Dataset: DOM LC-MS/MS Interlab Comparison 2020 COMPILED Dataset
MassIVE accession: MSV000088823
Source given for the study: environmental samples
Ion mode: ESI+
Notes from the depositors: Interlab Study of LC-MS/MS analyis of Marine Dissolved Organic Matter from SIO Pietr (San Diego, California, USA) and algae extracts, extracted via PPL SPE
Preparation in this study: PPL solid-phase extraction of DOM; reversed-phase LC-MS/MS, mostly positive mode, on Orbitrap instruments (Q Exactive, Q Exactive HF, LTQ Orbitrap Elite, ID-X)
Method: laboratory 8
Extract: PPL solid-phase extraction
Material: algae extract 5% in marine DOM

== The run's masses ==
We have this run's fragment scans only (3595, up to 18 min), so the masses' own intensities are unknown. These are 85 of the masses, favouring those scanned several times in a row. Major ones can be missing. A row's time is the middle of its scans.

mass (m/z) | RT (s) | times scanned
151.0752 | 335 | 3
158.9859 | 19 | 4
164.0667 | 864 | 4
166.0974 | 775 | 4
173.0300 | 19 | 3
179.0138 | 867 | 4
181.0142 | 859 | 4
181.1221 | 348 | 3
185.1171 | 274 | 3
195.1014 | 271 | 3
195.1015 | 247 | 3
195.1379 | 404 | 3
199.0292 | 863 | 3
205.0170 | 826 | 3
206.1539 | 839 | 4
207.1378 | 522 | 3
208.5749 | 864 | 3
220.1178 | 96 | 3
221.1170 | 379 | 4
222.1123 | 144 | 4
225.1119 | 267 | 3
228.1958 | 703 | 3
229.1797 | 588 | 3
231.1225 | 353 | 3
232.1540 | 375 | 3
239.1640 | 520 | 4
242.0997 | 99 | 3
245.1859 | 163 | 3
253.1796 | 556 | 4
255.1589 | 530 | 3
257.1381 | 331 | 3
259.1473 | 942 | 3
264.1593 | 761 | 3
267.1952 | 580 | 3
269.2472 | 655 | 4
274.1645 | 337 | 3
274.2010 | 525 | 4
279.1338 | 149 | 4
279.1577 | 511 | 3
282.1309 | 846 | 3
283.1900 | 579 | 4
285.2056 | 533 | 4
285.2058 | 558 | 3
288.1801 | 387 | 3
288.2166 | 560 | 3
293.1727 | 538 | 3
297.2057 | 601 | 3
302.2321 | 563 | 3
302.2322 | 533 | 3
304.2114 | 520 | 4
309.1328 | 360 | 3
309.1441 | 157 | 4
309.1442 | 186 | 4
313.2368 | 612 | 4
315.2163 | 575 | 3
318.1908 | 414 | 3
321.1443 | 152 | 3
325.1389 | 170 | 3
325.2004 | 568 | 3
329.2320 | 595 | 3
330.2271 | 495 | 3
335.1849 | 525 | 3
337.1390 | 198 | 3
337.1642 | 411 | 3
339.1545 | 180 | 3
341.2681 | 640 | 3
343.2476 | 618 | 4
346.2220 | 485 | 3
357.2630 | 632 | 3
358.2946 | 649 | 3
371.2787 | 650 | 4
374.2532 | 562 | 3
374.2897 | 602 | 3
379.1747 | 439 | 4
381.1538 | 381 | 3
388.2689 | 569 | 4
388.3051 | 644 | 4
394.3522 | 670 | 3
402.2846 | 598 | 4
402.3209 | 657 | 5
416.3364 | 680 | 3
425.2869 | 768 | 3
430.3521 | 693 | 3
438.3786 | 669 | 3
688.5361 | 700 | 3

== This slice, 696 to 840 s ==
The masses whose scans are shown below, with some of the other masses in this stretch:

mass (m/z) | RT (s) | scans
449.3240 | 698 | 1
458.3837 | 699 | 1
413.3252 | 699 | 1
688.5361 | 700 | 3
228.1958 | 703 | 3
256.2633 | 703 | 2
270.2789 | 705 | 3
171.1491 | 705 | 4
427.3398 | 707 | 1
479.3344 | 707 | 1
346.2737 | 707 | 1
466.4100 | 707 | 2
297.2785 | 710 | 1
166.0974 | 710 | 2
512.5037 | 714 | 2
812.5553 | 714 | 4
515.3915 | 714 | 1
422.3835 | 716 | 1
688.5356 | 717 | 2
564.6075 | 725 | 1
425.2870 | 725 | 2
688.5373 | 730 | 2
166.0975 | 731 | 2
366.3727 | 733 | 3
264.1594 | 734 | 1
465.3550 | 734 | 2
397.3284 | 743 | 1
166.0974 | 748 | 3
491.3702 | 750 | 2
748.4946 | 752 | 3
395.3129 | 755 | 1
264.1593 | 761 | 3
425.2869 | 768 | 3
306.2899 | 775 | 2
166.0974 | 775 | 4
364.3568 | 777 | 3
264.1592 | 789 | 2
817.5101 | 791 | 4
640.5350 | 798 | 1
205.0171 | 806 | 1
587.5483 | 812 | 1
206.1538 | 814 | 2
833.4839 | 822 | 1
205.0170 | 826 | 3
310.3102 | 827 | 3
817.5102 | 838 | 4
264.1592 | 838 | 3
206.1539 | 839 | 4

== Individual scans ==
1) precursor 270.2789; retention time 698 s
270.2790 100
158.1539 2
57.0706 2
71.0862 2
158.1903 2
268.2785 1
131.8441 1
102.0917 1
Ion C17H36NO+, likely [M+H]+ of C17H35NO; structure open. Confidence 0.92.
Chance of each structure for C17H35NO [M+H]+: N,N-bis(2-ethylhexyl)formamide, CCCCC(CC)CN(C=O)CC(CC)CCCC 0.28 | N,N-dioctylformamide, CCCCCCCCN(C=O)CCCCCCCC 0.06 | N-octylnonanamide, CCCCCCCCNC(=O)CCCCCCCC 0.04 | something else 0.62
Fragment ions: 270.2790: C17H36NO+ (precursor) | 158.1903: C10H24N+ | 158.1539: C9H20NO+ | 102.0917: C5H12NO+ | 71.0862: C5H11+ | 57.0706: C4H9+

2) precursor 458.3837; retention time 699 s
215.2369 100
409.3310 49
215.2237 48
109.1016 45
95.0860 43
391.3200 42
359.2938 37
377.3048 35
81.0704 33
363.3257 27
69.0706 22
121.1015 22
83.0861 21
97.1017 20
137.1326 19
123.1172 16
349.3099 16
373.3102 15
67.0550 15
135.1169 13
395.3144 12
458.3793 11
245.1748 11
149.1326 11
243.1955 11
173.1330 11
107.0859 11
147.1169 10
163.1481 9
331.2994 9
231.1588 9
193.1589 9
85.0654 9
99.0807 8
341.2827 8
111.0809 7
Ion C26H52NO5+, likely [M+NH4]+ of C26H48O5; structure open. Confidence 0.93. Class: Fatty Acyls.
Fragment ions: 409.3310: C25H45O4+ | 377.3048: C24H41O3+ | 373.3102: C25H41O2+ | 363.3257: C24H43O2+ | 349.3099: C23H41O2+ | 331.2994: C23H39O+ | 245.1748: C13H25O4+ | 243.1955: C14H27O3+ | 231.1588: C12H23O4+ | 215.2369: C14H31O+ | 193.1589: C13H21O+ | 173.1330: C13H17+ | 163.1481: C12H19+ | 149.1326: C11H17+ | 147.1169: C11H15+ | 137.1326: C10H17+ | 135.1169: C10H15+ | 123.1172: C9H15+ | 121.1015: C9H13+ | 111.0809: C7H11O+ | 109.1016: C8H13+ | 107.0859: C8H11+ | 99.0807: C6H11O+ | 97.1017: C7H13+ | 95.0860: C7H11+ | 85.0654: C5H9O+ | 83.0861: C6H11+ | 81.0704: C6H9+ | 69.0706: C5H9+ | 67.0550: C5H7+

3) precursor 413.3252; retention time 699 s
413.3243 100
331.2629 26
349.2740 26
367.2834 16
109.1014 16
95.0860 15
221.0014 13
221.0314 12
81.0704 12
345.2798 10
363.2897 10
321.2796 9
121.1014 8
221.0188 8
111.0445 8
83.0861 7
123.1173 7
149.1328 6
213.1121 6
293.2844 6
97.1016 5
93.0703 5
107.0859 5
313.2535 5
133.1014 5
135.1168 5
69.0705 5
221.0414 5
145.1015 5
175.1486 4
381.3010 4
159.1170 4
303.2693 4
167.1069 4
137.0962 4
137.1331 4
Neutral losses: CH4O to 381.3010, C2H6O to 367.2834. Small ions: 159.1170 C12H15+, 149.1328 C11H17+, 145.1015 C11H13+, 137.1331 C10H17+, 137.0962 C9H13O+, 135.1168 C10H15+, 133.1014 C10H13+, 123.1173 C9H15+, 121.1014 C9H13+, 111.0445 C6H7O2+, 109.1014 C8H13+, 107.0859 C8H11+, 97.1016 C7H13+, 95.0860 C7H11+, 93.0703 C7H9+, 83.0861 C6H11+, 81.0704 C6H9+.

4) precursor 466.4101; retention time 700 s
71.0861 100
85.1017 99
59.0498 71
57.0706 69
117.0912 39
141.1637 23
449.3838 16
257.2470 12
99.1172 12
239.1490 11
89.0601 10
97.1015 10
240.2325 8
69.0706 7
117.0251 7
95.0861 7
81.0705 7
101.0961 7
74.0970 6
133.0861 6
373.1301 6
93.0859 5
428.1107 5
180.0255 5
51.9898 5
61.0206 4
Ion C25H56NO6+, likely [M+NH4]+ of C25H52O6; structure open. Confidence 0.98. Class: Organooxygen compounds.
Chance of each structure for C25H52O6 [M+NH4]+: CCCCCCCCCCOC(C)COC(C)COC(C)COC(C)COC(C)CO 0.17 | CCCCCCCCCCOCC(C)OCC(C)OCC(C)OCC(C)OCC(C)O (in silico) 0.16 | something else 0.67
Fragment ions: 449.3838: C25H53O6+ (loss of NH3) | 240.2325: C15H30NO+ | 239.1490: C10H23O6+ | 141.1637: C10H21+ | 117.0912: C6H13O2+ | 101.0961: C6H13O+ | 99.1172: C7H15+ | 97.1015: C7H13+ | 95.0861: C7H11+ | 85.1017: C6H13+ | 81.0705: C6H9+ | 71.0861: C5H11+ | 69.0706: C5H9+ | 59.0498: C3H7O+ | 57.0706: C4H9+

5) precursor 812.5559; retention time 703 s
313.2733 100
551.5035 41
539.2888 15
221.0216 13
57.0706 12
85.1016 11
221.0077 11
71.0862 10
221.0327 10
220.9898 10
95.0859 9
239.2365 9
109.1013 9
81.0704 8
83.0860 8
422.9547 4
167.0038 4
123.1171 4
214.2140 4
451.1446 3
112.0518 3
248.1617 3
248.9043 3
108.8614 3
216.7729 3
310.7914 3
Fragments are those of a sulfoquinovosyldiacylglycerol. Mass fits SQDG 16:0_16:0, C41H78O12S, as [M+NH4]+. Branching and the place of the chain on the backbone are not determined.
Fragment ions: 551.5035: C35H67O4+ | 539.2888: C25H47O10S+ | 313.2733: C19H37O3+ | 239.2365: C16H31O+ | 109.1013: C8H13+ | 95.0859: C7H11+ | 85.1016: C6H13+ | 83.0860: C6H11+ | 81.0704: C6H9+ | 71.0862: C5H11+ | 57.0706: C4H9+

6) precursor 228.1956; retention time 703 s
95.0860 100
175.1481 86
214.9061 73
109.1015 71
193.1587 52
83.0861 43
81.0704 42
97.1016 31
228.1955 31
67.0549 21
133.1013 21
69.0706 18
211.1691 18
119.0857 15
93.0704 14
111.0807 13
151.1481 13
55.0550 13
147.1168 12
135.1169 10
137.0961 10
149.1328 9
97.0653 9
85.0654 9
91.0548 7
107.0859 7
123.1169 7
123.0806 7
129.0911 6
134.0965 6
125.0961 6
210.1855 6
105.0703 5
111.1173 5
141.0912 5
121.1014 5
Composition C13H26NO2+; not identified further. Confidence 1.00.
Fragment ions: 228.1955: C13H26NO2+ (precursor) | 211.1691: C13H23O2+ (loss of NH3) | 210.1855: C13H24NO+ (loss of H2O) | 193.1587: C13H21O+ (loss of H2O + NH3) | 175.1481: C13H19+ (loss of 2 H2O + NH3) | 151.1481: C11H19+ (loss of C2H7NO2) | 149.1328: C11H17+ | 147.1168: C11H15+ | 141.0912: C8H13O2+ (loss of C5H13N) | 135.1169: C10H15+ | 133.1013: C10H13+ | 129.0911: C7H13O2+ (loss of C6H13N) | 125.0961: C8H13O+ | 123.1169: C9H15+ | 123.0806: C8H11O+ | 121.1014: C9H13+ | 119.0857: C9H11+ | 111.1173: C8H15+ | 111.0807: C7H11O+ | 109.1015: C8H13+ | 107.0859: C8H11+ | 105.0703: C8H9+ | 97.1016: C7H13+ | 97.0653: C6H9O+ | 95.0860: C7H11+ | 93.0704: C7H9+ | 91.0548: C7H7+ | 85.0654: C5H9O+ | 83.0861: C6H11+ | 81.0704: C6H9+ | 69.0706: C5H9+ | 67.0549: C5H7+ | 55.0550: C4H7+

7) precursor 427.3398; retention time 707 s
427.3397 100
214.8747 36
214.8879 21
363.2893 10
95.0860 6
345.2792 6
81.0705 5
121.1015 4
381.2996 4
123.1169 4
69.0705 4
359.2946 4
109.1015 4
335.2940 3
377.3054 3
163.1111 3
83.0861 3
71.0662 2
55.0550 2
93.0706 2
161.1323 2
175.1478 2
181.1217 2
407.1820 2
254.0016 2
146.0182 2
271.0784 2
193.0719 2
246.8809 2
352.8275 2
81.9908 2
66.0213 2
Neutral losses: C2H6O to 381.2996. Small ions: 161.1323 C12H17+, 123.1169 C9H15+, 121.1015 C9H13+, 109.1015 C8H13+, 95.0860 C7H11+, 83.0861 C6H11+, 81.0705 C6H9+.

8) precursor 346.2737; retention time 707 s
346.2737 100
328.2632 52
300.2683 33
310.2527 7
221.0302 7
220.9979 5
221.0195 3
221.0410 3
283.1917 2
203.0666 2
Composition C22H36NO2+; not identified further. Confidence 1.00.
Fragment ions: 346.2737: C22H36NO2+ (precursor) | 328.2632: C22H34NO+ (loss of H2O) | 310.2527: C22H32N+ (loss of 2 H2O) | 300.2683: C21H34N+ (loss of CH2O2)

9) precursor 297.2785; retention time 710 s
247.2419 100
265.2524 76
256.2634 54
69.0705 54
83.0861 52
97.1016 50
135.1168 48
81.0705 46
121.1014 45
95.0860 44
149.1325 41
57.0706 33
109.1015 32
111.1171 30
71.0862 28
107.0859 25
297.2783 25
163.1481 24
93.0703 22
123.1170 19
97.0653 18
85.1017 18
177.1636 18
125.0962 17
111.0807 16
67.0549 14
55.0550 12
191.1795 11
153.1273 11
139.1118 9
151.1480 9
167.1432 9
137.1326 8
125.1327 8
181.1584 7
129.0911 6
Composition C19H37O2+; not identified further. Confidence 1.00. Class: Fatty Acyls.
Fragment ions: 297.2783: C19H37O2+ (precursor) | 265.2524: C18H33O+ (loss of CH4O) | 247.2419: C18H31+ | 181.1584: C12H21O+ | 167.1432: C11H19O+ | 163.1481: C12H19+ | 153.1273: C10H17O+ | 151.1480: C11H19+ | 149.1325: C11H17+ | 139.1118: C9H15O+ | 137.1326: C10H17+ | 135.1168: C10H15+ | 129.0911: C7H13O2+ | 125.1327: C9H17+ | 125.0962: C8H13O+ | 123.1170: C9H15+ | 121.1014: C9H13+ | 111.1171: C8H15+ | 111.0807: C7H11O+ | 109.1015: C8H13+ | 107.0859: C8H11+ | 97.1016: C7H13+ | 97.0653: C6H9O+ | 95.0860: C7H11+ | 93.0703: C7H9+ | 85.1017: C6H13+ | 83.0861: C6H11+ | 81.0705: C6H9+ | 71.0862: C5H11+ | 69.0705: C5H9+ | 67.0549: C5H7+ | 57.0706: C4H9+ | 55.0550: C4H7+

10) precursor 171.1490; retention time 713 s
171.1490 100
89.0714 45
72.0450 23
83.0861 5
Ion C9H19N2O+, likely [M+H]+ of C9H18N2O; structure open. Confidence 0.90.
Chance of each structure for C9H18N2O [M+H]+: 3-Cyclohexyl-1,1-dimethylurea, CN(C)C(=O)NC1CCCCC1 0.28 | something else 0.72
Fragment ions: 171.1490: C9H19N2O+ (precursor) | 89.0714: C3H9N2O+ (loss of C6H10) | 83.0861: C6H11+ (loss of C3H8N2O) | 72.0450: C3H6NO+ (loss of C6H13N)

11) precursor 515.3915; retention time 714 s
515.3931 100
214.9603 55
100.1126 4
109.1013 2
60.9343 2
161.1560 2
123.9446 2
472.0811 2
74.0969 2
Composition C27H56NaO7+; not identified further. Another ion of the same compound would help confirm this.

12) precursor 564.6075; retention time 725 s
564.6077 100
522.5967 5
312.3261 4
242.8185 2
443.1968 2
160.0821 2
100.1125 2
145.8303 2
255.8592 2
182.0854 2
Tentative composition C38H78NO+. Confidence 0.77.
Chance of each structure for C38H77NO [M+H]+: N-octadecylicosanamide, CCCCCCCCCCCCCCCCCCCC(=O)NCCCCCCCCCCCCCCCCCC 0.19 | something else 0.81
Fragment ions: 564.6077: C38H78NO+ (precursor) | 522.5967: C36H76N+ (loss of C2H2O) | 312.3261: C20H42NO+ | 100.1125: C6H14N+

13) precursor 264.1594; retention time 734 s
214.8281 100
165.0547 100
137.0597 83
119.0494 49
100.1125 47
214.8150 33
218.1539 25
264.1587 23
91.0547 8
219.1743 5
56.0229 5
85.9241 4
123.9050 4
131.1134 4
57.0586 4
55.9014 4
Ion C15H22NO3+, likely [M+H]+ of C15H21NO3; structure open. Confidence 0.95. Class: Carboxylic acids and derivatives.
Chance of each structure for C15H21NO3 [M+H]+: 2-(cyclohexylamino)-2-(4-hydroxyphenyl)propanoic acid, CC(NC1CCCCC1)(C(=O)O)c1ccc(O)cc1 0.21 | something else 0.79
Fragment ions: 264.1587: C15H22NO3+ (precursor) | 218.1539: C14H20NO+ (loss of CH2O2) | 165.0547: C9H9O3+ (loss of C6H13N) | 137.0597: C8H9O2+ | 119.0494: C8H7O+ | 100.1125: C6H14N+ | 91.0547: C7H7+

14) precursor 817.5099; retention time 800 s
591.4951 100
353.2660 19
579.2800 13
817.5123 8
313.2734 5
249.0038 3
Tentatively the lipid SQDG 32:0 (C41H78O12S, [M+Na]+). Confidence 0.57.
Fragment ions: 817.5123: C41H78NaO12S+ (precursor) | 353.2660: C19H38NaO4+ | 313.2734: C19H37O3+

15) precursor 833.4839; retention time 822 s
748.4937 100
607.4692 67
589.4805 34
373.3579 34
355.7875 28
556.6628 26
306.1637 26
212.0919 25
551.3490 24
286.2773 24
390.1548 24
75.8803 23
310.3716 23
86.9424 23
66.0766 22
Composition C41H78KO12S+; not identified further. Another ion of the same compound would help confirm this.

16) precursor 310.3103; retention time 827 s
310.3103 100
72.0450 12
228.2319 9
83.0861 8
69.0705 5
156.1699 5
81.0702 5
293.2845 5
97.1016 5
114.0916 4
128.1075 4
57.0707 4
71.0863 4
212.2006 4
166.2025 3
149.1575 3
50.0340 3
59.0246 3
Composition C20H40NO+; not identified further. Possibly formed in the source. Confidence 0.99.
Fragment ions: 310.3103: C20H40NO+ (precursor) | 293.2845: C20H37O+ (loss of NH3) | 228.2319: C14H30NO+ (loss of C6H10) | 212.2006: C13H26NO+ (loss of C7H14) | 128.1075: C7H14NO+ | 114.0916: C6H12NO+ | 97.1016: C7H13+ | 83.0861: C6H11+ | 81.0702: C6H9+ | 72.0450: C3H6NO+ | 71.0863: C5H11+ | 69.0705: C5H9+ | 57.0707: C4H9+

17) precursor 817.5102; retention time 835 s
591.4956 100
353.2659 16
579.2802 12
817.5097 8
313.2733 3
Tentatively the lipid SQDG 32:0 (C41H78O12S, [M+Na]+). Confidence 0.57.
Fragment ions: 817.5097: C41H78NaO12S+ (precursor) | 353.2659: C19H38NaO4+

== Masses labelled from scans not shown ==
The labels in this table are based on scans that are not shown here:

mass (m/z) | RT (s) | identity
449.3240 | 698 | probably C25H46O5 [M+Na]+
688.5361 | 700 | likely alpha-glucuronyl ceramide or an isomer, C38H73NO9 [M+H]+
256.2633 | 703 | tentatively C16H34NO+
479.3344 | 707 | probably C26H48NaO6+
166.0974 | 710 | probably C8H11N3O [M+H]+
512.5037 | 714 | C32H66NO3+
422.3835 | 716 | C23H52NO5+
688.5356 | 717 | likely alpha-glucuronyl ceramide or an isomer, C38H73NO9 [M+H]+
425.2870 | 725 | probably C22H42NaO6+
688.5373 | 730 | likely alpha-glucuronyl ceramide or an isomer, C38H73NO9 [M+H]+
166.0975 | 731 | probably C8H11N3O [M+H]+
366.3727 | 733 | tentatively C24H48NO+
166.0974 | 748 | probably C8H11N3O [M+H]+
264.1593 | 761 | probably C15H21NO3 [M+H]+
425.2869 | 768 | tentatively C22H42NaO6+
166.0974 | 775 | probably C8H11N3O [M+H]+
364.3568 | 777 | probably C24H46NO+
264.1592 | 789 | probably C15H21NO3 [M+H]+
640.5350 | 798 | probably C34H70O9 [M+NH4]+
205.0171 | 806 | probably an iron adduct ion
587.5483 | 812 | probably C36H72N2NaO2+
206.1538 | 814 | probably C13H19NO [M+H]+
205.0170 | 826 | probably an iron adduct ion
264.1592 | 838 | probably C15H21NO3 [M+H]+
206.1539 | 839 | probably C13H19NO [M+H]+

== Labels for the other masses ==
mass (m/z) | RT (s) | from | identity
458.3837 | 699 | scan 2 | probably C26H48O5 [M+NH4]+
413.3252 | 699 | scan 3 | not assigned
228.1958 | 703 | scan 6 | C13H26NO2+
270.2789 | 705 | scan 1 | probably C17H35NO [M+H]+
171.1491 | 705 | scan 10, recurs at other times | probably C9H18N2O [M+H]+ (perhaps background, or a peak's tail)
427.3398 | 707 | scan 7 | not assigned
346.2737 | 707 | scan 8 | C22H36NO2+
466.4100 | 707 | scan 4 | probably C25H52O6 [M+NH4]+
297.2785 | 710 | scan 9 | C19H37O2+
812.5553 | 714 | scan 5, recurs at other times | SQDG 16:0_16:0, C41H78O12S [M+NH4]+ (perhaps background, or a peak's tail)
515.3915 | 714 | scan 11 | probably C27H56NaO7+
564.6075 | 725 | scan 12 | tentatively C38H78NO+
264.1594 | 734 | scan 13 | probably C15H21NO3 [M+H]+
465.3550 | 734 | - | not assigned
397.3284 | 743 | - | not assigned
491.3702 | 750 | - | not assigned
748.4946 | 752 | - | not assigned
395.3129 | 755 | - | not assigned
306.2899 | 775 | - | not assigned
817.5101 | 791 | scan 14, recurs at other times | tentatively SQDG 32:0, C41H78O12S [M+Na]+ (perhaps background, or a peak's tail)
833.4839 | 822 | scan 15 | probably C41H78KO12S+
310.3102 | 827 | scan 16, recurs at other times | C20H40NO+ (perhaps background, or a peak's tail)
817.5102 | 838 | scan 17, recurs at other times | tentatively SQDG 32:0, C41H78O12S [M+Na]+ (perhaps background, or a peak's tail)